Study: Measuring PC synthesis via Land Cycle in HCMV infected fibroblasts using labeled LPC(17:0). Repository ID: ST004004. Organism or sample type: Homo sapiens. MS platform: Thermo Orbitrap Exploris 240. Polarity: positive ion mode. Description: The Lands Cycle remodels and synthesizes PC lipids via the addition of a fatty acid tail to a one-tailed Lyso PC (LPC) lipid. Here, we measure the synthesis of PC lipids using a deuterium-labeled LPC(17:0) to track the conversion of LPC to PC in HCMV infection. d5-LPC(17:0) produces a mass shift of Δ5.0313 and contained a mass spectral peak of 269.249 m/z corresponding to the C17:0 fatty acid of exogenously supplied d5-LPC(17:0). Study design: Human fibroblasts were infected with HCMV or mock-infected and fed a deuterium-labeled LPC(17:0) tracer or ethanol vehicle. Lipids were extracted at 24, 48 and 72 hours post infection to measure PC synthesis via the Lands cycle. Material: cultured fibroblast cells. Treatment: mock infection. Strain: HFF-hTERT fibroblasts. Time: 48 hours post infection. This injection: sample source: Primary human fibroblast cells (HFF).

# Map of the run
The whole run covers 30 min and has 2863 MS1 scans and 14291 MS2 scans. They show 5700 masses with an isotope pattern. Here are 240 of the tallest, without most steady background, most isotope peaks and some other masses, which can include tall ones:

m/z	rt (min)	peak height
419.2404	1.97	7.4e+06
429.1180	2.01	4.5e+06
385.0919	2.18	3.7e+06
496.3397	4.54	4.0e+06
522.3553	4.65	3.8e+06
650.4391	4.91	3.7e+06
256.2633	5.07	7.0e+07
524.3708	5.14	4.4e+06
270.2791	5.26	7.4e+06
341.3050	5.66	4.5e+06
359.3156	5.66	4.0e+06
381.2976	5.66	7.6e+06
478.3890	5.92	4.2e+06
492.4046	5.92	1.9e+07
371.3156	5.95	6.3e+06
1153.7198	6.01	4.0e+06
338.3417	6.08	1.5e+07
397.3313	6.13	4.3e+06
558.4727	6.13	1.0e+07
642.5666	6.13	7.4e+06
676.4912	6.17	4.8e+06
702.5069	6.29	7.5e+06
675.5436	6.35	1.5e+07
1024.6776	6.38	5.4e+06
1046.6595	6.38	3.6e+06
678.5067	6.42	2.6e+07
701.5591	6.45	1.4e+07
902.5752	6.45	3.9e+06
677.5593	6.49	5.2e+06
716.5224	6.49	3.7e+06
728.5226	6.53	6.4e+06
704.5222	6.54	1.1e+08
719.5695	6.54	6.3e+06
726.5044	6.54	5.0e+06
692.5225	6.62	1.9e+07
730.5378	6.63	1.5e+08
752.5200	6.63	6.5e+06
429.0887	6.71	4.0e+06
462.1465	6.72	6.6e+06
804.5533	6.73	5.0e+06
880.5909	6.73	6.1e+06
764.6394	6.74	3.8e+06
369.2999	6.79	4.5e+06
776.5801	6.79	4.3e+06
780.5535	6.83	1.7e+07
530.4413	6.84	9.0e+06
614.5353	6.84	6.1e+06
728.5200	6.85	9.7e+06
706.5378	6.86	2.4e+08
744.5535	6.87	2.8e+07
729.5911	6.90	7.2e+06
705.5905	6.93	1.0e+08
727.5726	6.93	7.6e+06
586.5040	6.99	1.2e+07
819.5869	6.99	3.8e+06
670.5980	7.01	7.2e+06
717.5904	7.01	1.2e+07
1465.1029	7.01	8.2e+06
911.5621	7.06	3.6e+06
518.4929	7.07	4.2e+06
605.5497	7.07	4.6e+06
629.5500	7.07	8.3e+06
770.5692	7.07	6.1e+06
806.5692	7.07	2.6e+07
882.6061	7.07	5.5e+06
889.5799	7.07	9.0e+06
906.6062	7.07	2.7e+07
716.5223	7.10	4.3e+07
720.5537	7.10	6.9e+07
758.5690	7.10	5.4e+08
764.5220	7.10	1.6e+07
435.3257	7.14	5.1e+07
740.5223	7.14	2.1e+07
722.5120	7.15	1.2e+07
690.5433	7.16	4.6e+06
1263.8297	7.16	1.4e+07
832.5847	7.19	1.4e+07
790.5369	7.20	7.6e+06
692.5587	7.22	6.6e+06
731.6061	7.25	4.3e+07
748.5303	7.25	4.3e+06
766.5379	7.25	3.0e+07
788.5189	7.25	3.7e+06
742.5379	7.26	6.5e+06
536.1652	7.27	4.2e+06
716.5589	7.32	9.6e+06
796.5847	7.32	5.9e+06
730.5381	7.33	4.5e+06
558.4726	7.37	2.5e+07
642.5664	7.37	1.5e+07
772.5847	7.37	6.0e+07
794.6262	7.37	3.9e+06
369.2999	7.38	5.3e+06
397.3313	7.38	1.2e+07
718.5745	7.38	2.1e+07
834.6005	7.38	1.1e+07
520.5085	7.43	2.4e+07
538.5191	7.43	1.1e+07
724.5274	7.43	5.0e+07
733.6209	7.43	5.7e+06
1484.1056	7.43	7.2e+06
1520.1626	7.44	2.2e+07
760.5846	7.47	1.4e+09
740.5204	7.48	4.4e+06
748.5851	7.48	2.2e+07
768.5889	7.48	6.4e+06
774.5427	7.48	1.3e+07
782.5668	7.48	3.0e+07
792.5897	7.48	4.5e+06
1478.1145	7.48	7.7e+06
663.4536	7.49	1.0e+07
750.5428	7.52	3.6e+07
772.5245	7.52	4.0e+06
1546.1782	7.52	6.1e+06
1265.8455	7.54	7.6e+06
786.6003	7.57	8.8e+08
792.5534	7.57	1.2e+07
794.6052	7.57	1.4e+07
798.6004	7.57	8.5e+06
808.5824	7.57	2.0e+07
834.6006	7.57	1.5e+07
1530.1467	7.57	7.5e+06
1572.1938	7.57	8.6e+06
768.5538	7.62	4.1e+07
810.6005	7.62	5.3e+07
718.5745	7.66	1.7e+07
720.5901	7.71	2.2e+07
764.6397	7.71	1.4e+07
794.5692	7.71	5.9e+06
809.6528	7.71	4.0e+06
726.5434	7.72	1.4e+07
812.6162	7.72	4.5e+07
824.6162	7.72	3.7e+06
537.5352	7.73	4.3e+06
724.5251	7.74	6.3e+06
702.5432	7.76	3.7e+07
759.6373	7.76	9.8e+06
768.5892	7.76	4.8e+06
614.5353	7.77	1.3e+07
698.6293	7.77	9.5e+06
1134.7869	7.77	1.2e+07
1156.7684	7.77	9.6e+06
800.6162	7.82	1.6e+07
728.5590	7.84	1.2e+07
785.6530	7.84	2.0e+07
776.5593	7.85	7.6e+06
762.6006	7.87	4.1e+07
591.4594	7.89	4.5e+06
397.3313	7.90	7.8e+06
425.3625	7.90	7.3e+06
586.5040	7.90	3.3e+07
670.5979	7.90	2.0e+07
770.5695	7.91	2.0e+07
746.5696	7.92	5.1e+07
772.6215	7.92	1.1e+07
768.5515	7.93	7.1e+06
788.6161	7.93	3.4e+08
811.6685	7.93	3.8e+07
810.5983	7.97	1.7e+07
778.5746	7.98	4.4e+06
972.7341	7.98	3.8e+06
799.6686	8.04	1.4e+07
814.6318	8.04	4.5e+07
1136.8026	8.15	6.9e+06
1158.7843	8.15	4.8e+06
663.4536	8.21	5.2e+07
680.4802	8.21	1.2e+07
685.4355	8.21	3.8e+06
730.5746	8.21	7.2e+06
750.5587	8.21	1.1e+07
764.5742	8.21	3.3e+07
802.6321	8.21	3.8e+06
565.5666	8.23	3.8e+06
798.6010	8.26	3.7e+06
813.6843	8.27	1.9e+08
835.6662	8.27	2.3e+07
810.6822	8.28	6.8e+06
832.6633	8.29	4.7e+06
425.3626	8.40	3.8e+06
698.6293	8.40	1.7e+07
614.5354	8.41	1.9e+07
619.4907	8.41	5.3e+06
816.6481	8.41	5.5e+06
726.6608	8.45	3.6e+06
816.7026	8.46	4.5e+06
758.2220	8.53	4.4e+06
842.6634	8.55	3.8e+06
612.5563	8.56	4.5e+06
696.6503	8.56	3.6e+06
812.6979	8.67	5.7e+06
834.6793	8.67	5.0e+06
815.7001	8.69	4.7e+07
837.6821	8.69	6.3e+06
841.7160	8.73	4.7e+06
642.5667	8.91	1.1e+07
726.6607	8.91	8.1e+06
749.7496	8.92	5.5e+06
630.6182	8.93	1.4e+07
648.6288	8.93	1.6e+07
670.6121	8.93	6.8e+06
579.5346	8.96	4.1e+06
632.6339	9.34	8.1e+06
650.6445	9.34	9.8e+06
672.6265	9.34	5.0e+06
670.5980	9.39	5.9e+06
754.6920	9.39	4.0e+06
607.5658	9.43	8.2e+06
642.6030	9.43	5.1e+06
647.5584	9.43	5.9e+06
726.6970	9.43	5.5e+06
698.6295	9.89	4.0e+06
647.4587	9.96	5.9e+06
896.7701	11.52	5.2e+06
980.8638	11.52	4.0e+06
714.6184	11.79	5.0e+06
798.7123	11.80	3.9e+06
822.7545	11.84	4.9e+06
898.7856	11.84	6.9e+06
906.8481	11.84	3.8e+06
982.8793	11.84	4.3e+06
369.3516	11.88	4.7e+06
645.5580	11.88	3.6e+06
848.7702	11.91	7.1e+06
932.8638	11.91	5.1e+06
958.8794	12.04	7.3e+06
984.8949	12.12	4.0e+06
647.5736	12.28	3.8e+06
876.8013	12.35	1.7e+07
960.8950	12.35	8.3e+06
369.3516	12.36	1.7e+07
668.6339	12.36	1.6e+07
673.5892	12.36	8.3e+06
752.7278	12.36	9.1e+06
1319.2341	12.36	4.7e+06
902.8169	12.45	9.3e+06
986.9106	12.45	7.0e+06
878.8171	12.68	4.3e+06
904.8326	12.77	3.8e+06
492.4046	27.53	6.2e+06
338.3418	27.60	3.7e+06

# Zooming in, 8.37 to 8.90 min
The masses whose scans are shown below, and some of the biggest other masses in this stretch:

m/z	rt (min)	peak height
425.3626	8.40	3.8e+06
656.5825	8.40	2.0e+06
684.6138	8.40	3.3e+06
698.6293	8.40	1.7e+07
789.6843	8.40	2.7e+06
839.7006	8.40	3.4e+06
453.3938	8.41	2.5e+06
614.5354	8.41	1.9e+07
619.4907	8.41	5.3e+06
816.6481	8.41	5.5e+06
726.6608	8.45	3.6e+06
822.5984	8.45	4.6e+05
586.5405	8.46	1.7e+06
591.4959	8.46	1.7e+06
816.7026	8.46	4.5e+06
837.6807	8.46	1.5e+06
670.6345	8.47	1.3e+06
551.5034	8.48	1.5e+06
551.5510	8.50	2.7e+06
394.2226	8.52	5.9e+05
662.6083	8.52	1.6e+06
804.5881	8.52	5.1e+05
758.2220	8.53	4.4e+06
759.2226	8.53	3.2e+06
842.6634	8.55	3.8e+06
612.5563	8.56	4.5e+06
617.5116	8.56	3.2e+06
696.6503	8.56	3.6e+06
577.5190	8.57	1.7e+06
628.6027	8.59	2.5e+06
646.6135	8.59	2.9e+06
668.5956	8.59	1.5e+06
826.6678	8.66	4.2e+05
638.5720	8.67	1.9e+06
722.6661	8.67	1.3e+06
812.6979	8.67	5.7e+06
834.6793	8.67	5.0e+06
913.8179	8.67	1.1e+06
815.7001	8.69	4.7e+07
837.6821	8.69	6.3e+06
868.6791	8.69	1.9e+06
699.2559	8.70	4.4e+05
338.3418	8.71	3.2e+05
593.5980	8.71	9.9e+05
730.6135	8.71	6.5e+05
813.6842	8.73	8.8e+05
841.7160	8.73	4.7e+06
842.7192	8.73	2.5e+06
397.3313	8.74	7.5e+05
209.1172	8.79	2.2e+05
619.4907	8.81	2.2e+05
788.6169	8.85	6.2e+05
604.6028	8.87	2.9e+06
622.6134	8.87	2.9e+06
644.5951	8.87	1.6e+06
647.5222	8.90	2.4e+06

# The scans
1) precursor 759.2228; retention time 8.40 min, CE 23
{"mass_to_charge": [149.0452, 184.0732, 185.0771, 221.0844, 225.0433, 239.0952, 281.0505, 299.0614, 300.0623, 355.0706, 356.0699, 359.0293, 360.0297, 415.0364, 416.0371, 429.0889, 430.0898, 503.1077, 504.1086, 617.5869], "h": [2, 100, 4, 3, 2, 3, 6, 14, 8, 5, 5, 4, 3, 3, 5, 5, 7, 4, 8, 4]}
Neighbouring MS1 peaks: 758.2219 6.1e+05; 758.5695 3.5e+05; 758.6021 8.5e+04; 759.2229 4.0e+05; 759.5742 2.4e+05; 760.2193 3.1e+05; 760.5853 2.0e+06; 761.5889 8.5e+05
Unknown. The spectrum may be mixed.

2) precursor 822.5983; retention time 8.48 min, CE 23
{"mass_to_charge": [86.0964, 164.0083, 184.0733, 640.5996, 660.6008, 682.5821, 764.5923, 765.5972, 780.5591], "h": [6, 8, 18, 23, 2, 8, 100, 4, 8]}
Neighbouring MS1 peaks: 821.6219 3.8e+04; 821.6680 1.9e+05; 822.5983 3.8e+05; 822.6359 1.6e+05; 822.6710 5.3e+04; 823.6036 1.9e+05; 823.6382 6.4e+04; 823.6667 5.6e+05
Likely the lipid PE 40:2 (C45H86NO8P, [M+Na]+). A better scan would help confirm this.
Assigned peaks:
  86.0964 C5H12N+
  164.0083 C2H8NNaO4P+
  640.5996 C41H79NNaO2+ loss of C4H7O6P
  764.5923 C43H84NNaO6P+ loss of C2H2O2

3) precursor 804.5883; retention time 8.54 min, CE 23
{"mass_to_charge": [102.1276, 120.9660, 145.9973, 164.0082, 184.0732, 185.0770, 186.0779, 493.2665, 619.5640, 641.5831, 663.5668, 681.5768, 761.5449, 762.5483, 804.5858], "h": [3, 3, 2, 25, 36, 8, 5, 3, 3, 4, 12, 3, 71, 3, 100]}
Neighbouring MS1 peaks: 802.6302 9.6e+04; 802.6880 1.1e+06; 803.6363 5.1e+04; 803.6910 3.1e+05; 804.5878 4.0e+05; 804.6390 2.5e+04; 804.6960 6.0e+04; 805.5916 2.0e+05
Best ion formula, uncertain: C45H84NNaO7P+. Likely class: Glycerophospholipids.
Assigned peaks:
  102.1276 C6H16N+
  164.0082 C2H8NNaO4P+
  641.5831 C41H78NaO3+ loss of C4H6NO4P
  663.5668 C43H76NaO3+ loss of C2H8NO4P
  761.5449 C43H79NaO7P+ loss of C2H5N
  804.5858 C45H84NNaO7P+ precursor

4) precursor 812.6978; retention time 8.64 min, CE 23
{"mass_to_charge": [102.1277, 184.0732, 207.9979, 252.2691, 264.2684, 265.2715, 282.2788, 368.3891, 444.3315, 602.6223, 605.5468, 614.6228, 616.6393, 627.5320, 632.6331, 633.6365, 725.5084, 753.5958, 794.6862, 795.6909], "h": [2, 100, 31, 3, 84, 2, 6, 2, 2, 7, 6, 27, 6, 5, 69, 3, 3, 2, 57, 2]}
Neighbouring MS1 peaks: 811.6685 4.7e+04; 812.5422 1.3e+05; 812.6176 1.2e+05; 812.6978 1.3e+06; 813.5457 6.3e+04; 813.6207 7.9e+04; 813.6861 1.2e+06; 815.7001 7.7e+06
Fragments are those of a hexosylceramide. Mass fits HexCer 18:1;O2/24:0, C48H93NO8, as [M+H]+. Double-bond positions are not determined.
Assigned peaks:
  264.2684 C18H34N+
  282.2788 C18H36NO+
  602.6223 C41H80NO+
  614.6228 C42H80NO+ loss of C6H14O7
  616.6393 C42H82NO+ loss of C6H12O7
  632.6331 C42H82NO2+ loss of C6H12O6
  794.6862 C48H92NO7+ loss of H2O

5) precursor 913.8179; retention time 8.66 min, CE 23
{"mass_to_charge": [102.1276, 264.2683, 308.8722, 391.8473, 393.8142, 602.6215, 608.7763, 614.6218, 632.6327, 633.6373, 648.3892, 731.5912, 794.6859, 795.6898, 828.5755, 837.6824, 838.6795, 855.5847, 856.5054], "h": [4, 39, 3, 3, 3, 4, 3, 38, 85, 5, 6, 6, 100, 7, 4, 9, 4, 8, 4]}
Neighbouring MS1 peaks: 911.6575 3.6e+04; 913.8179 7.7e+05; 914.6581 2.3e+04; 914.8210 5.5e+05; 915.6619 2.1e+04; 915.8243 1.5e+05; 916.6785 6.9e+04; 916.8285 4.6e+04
Best ion formula, uncertain: C54H109N2O8+.

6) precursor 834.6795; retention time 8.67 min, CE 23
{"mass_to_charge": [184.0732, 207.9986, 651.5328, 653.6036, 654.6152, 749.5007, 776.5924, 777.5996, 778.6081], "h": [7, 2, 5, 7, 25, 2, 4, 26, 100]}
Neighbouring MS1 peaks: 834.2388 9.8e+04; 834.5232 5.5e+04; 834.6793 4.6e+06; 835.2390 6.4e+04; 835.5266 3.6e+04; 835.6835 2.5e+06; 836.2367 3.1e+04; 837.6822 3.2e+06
Comes out with scan 4, and the two masses fit one molecule, C48H93NO8, as [M+H]+ there and [M+Na]+ here. So this ion is probably C48H93NNaO8+.

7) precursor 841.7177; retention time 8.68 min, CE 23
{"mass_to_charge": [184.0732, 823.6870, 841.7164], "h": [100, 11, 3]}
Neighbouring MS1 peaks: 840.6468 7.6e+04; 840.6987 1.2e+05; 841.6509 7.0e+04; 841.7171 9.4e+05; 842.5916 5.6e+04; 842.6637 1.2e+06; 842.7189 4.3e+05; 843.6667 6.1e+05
[M+H]+ of SM 44:2;O2, C49H97N2O6P. A better scan would help confirm this.
Assigned peaks:
  184.0732 C5H15NO4P+
  841.7164 C49H98N2O6P+ precursor

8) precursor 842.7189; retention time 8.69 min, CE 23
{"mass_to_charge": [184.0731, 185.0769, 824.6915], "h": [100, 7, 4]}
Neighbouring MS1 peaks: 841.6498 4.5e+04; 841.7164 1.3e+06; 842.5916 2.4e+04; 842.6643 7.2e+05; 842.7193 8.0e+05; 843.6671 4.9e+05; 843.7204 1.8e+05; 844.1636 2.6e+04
[M+H]+ of SM 44:2;O2, C49H97N2O6P. The selected precursor is its M+1 isotope peak.

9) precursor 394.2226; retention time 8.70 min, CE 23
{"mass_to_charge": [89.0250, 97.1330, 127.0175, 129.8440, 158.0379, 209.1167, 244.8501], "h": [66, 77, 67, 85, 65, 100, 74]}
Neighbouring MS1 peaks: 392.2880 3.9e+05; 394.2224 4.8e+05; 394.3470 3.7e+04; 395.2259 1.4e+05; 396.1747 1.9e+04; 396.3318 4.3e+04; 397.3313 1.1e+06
Best ion formula, uncertain: C21H32NO6+. A better scan would help confirm this.

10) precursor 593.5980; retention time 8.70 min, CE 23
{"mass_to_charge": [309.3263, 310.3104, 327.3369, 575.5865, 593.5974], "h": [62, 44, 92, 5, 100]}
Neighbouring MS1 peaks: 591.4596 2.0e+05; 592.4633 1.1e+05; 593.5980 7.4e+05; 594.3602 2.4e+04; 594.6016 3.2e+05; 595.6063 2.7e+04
Tentatively CCCCCCCCCCCCCCCCCC(=O)NCCNC(=O)CCCCCCCCCCCCCCCCC or a related isomer (C38H76N2O2, [M+H]+). Likely class: Fatty Acyls.
Assigned peaks:
  309.3263 C20H41N2+
  310.3104 C20H40NO+
  327.3369 C20H43N2O+
  575.5865 C38H75N2O+ loss of H2O
  593.5974 C38H77N2O2+ precursor

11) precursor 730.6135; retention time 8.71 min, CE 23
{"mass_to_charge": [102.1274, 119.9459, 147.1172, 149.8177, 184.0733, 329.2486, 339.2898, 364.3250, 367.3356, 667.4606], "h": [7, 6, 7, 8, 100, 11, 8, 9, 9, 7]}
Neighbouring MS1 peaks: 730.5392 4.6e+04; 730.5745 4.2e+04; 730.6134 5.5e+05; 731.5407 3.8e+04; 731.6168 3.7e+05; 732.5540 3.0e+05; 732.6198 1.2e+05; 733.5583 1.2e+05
Not annotated.

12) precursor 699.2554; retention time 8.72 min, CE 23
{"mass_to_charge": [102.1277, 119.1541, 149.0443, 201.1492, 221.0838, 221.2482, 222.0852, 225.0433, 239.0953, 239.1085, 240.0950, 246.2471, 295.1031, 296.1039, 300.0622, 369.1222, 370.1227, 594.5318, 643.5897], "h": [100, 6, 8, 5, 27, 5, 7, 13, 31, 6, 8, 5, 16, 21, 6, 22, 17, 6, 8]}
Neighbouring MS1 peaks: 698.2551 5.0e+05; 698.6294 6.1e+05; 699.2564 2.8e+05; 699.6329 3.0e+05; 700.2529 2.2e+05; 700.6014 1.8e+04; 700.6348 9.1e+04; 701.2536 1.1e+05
No confident match or formula. The spectrum may be mixed.

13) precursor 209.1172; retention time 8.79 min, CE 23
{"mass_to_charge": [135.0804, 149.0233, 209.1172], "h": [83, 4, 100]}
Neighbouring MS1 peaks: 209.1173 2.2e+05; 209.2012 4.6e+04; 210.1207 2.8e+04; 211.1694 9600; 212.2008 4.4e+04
The ion is C12H17O3+.
Assigned peaks:
  135.0804 C9H11O+ loss of C3H6O2
  209.1172 C12H17O3+ precursor

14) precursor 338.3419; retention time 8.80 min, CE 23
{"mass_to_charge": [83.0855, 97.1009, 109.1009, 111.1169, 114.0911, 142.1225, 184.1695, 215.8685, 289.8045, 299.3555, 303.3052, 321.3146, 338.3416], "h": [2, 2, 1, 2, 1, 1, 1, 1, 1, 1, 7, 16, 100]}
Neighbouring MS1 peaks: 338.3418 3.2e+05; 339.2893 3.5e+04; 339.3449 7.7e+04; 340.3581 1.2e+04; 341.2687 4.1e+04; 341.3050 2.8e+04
The ion is C22H44NO+.
Assigned peaks:
  83.0855 C6H11+
  97.1009 C7H13+
  109.1009 C8H13+
  111.1169 C8H15+
  114.0911 C6H12NO+
  142.1225 C8H16NO+ loss of C14H28
  184.1695 C11H22NO+ loss of C11H22
  303.3052 C22H39+ loss of H2O + NH3
  321.3146 C22H41O+ loss of NH3
  338.3416 C22H44NO+ precursor

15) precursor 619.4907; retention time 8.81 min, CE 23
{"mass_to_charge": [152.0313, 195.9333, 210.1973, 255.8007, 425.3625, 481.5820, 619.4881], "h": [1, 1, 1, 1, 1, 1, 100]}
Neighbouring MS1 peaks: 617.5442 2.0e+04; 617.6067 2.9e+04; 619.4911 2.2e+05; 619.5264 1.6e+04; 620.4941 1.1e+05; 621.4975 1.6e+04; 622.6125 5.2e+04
Best ion formula, uncertain: C36H68NaO6+.
Assigned peaks:
  425.3625 C26H49O4+ loss of C10H19NaO2
  619.4881 C36H68NaO6+ precursor

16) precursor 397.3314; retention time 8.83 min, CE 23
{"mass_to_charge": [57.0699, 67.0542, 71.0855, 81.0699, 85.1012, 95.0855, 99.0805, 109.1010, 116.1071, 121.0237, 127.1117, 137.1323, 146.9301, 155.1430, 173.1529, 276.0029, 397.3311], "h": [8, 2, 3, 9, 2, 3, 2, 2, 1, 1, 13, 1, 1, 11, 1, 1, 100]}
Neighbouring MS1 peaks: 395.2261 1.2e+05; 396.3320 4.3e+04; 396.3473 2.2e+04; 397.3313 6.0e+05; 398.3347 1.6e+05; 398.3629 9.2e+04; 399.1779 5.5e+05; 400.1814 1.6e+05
The ion is C24H45O4+. Likely class: Fatty Acyls. May be an in-source fragment.
Assigned peaks:
  57.0699 C4H9+
  67.0542 C5H7+
  71.0855 C5H11+
  81.0699 C6H9+
  85.1012 C6H13+
  95.0855 C7H11+
  99.0805 C6H11O+
  109.1010 C8H13+
  127.1117 C8H15O+
  137.1323 C10H17+
  155.1430 C10H19O+
  173.1529 C10H21O2+
  397.3311 C24H45O4+ precursor

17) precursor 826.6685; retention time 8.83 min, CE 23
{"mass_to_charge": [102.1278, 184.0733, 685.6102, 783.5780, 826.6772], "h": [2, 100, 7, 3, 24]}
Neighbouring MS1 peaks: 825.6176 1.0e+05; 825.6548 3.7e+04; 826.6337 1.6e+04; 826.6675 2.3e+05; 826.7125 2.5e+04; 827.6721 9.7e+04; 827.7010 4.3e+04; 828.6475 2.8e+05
[M+H]+ of PC O-40:3, C48H92NO7P (rule-based lipid annotation).
Assigned peaks:
  184.0733 C5H15NO4P+
  826.6772 C48H93NO7P+ precursor

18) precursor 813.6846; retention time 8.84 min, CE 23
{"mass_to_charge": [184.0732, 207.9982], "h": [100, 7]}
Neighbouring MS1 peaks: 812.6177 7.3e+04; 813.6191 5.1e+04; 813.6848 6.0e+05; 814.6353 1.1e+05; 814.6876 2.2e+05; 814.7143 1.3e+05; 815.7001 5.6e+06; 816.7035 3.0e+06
sphingomyelin; SM 42:2;O2; C47H93N2O6P; [M+H]+.
Assigned peaks:
  184.0732 C5H15NO4P+

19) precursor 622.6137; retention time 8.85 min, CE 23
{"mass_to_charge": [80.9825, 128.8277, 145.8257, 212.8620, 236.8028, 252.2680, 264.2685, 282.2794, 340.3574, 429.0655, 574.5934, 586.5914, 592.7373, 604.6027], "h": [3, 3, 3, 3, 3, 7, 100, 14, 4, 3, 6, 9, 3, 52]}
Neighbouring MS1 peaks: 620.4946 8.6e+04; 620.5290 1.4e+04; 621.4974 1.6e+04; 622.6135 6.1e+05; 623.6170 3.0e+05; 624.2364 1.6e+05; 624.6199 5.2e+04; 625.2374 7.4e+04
Cer 18:1;O2/22:0, C40H79NO3, [M+H]+; ceramide by its class-specific fragments.
Assigned peaks:
  252.2680 C17H34N+
  264.2685 C18H34N+
  282.2794 C18H36NO+
  340.3574 C22H46NO+
  574.5934 C39H76NO+ loss of CH4O2
  586.5914 C40H76NO+ loss of 2 H2O
  604.6027 C40H78NO2+ loss of H2O

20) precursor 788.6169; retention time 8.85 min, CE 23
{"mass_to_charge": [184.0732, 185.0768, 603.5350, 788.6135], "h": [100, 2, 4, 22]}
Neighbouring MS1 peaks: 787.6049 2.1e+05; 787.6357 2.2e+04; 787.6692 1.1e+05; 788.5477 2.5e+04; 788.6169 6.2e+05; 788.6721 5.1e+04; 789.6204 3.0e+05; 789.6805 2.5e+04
[M+H]+ of PC 36:1, C44H86NO8P.
Assigned peaks:
  184.0732 C5H15NO4P+
  603.5350 C39H71O4+
  788.6135 C44H87NO8P+ precursor

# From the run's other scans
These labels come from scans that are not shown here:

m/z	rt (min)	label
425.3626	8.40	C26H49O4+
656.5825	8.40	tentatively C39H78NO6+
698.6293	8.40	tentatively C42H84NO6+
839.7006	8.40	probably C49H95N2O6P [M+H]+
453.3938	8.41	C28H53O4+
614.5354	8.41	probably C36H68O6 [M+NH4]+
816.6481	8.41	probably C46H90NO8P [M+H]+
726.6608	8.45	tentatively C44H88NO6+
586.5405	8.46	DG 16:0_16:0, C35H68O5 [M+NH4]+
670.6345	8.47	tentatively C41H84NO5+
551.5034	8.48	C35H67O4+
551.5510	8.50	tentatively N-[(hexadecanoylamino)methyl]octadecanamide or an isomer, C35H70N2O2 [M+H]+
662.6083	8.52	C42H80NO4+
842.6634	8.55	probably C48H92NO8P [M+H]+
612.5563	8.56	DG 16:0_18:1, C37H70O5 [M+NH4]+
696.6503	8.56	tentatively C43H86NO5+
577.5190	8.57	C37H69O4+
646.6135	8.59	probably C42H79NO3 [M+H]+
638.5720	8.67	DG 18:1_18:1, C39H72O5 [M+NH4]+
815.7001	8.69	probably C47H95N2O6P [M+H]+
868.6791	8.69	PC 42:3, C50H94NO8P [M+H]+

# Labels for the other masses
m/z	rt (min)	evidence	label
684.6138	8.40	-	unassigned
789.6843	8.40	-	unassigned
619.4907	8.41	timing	probably [M+Na]+ of the molecule that gives 614.5354 (C36H68O6)
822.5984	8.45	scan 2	likely PE 40:2, C45H86NO8P [M+Na]+
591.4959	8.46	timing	probably [M+Na]+ of the molecule that gives 586.5405 (DG 16:0_16:0)
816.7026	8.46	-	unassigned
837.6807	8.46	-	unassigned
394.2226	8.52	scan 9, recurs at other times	tentatively C21H32NO6+ (perhaps background, or a peak's tail)
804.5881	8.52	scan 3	tentatively C45H84NNaO7P+
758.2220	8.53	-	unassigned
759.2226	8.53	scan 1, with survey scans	probably an isotope peak of 758.2220
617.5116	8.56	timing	probably [M+Na]+ of the molecule that gives 612.5563 (DG 16:0_18:1)
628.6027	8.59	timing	probably [M+H-H2O]+ of the molecule that gives 646.6135 (C42H79NO3)
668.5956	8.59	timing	probably [M+Na]+ of the molecule that gives 646.6135 (C42H79NO3)
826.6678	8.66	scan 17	PC O-40:3, C48H92NO7P [M+H]+
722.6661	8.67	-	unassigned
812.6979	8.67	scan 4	HexCer 18:1;O2/24:0, C48H93NO8 [M+H]+
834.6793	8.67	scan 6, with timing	probably [M+Na]+ of the molecule that gives 812.6979 (HexCer 18:1;O2/24:0)
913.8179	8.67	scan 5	tentatively C54H109N2O8+
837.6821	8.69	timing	probably [M+Na]+ of the molecule that gives 815.7001 (C47H95N2O6P)
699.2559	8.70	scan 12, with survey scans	probably an isotope peak of 698.2552
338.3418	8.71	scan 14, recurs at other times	C22H44NO+ (perhaps background, or a peak's tail)
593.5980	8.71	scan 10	tentatively CCCCCCCCCCCCCCCCCC(=O)NCCNC(=O)CCCCCCCCCCCCCCCCC or an isomer, C38H76N2O2 [M+H]+, usually a lab contaminant
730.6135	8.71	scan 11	unassigned
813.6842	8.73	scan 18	SM 42:2;O2, C47H93N2O6P [M+H]+
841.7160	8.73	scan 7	likely SM 44:2;O2, C49H97N2O6P [M+H]+
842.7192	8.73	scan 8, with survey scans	probably an isotope peak of 841.7160
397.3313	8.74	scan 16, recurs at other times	C24H45O4+ (perhaps background, or a peak's tail)
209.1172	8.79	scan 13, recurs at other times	C12H17O3+ (perhaps background, or a peak's tail)
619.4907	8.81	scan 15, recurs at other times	tentatively C36H68NaO6+ (perhaps background, or a peak's tail)
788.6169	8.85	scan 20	PC 36:1, C44H86NO8P [M+H]+
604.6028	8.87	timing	probably [M+H-H2O]+ of the molecule that gives 622.6134 (Cer 18:1;O2/22:0)
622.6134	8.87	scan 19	Cer 18:1;O2/22:0, C40H79NO3 [M+H]+
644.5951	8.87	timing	probably [M+Na]+ of the molecule that gives 622.6134 (Cer 18:1;O2/22:0)
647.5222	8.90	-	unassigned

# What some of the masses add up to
- At 8.41 min, 2 masses probably come from one molecule, C36H68O6: 614.5354 [M+NH4]+ and 619.4907 [M+Na]+.
- At 8.46 min, 2 masses probably come from one molecule, DG 16:0_16:0 (C35H68O5): 586.5405 [M+NH4]+ and 591.4959 [M+Na]+.
- At 8.56 min, 2 masses probably come from one molecule, DG 16:0_18:1 (C37H70O5): 612.5563 [M+NH4]+ and 617.5116 [M+Na]+.
- At 8.59 min, 3 masses probably come from one molecule, C42H79NO3: 646.6135 [M+H]+, 668.5956 [M+Na]+ and 628.6027 [M+H-H2O]+.
- At 8.67 min, 2 masses probably come from one molecule, HexCer 18:1;O2/24:0 (C48H93NO8): 812.6979 [M+H]+ and 834.6793 [M+Na]+.
- At 8.69 min, 2 masses probably come from one molecule, C47H95N2O6P: 815.7001 [M+H]+ and 837.6821 [M+Na]+.
- At 8.87 min, 3 masses probably come from one molecule, Cer 18:1;O2/22:0 (C40H79NO3): 622.6134 [M+H]+, 644.5951 [M+Na]+ and 604.6028 [M+H-H2O]+.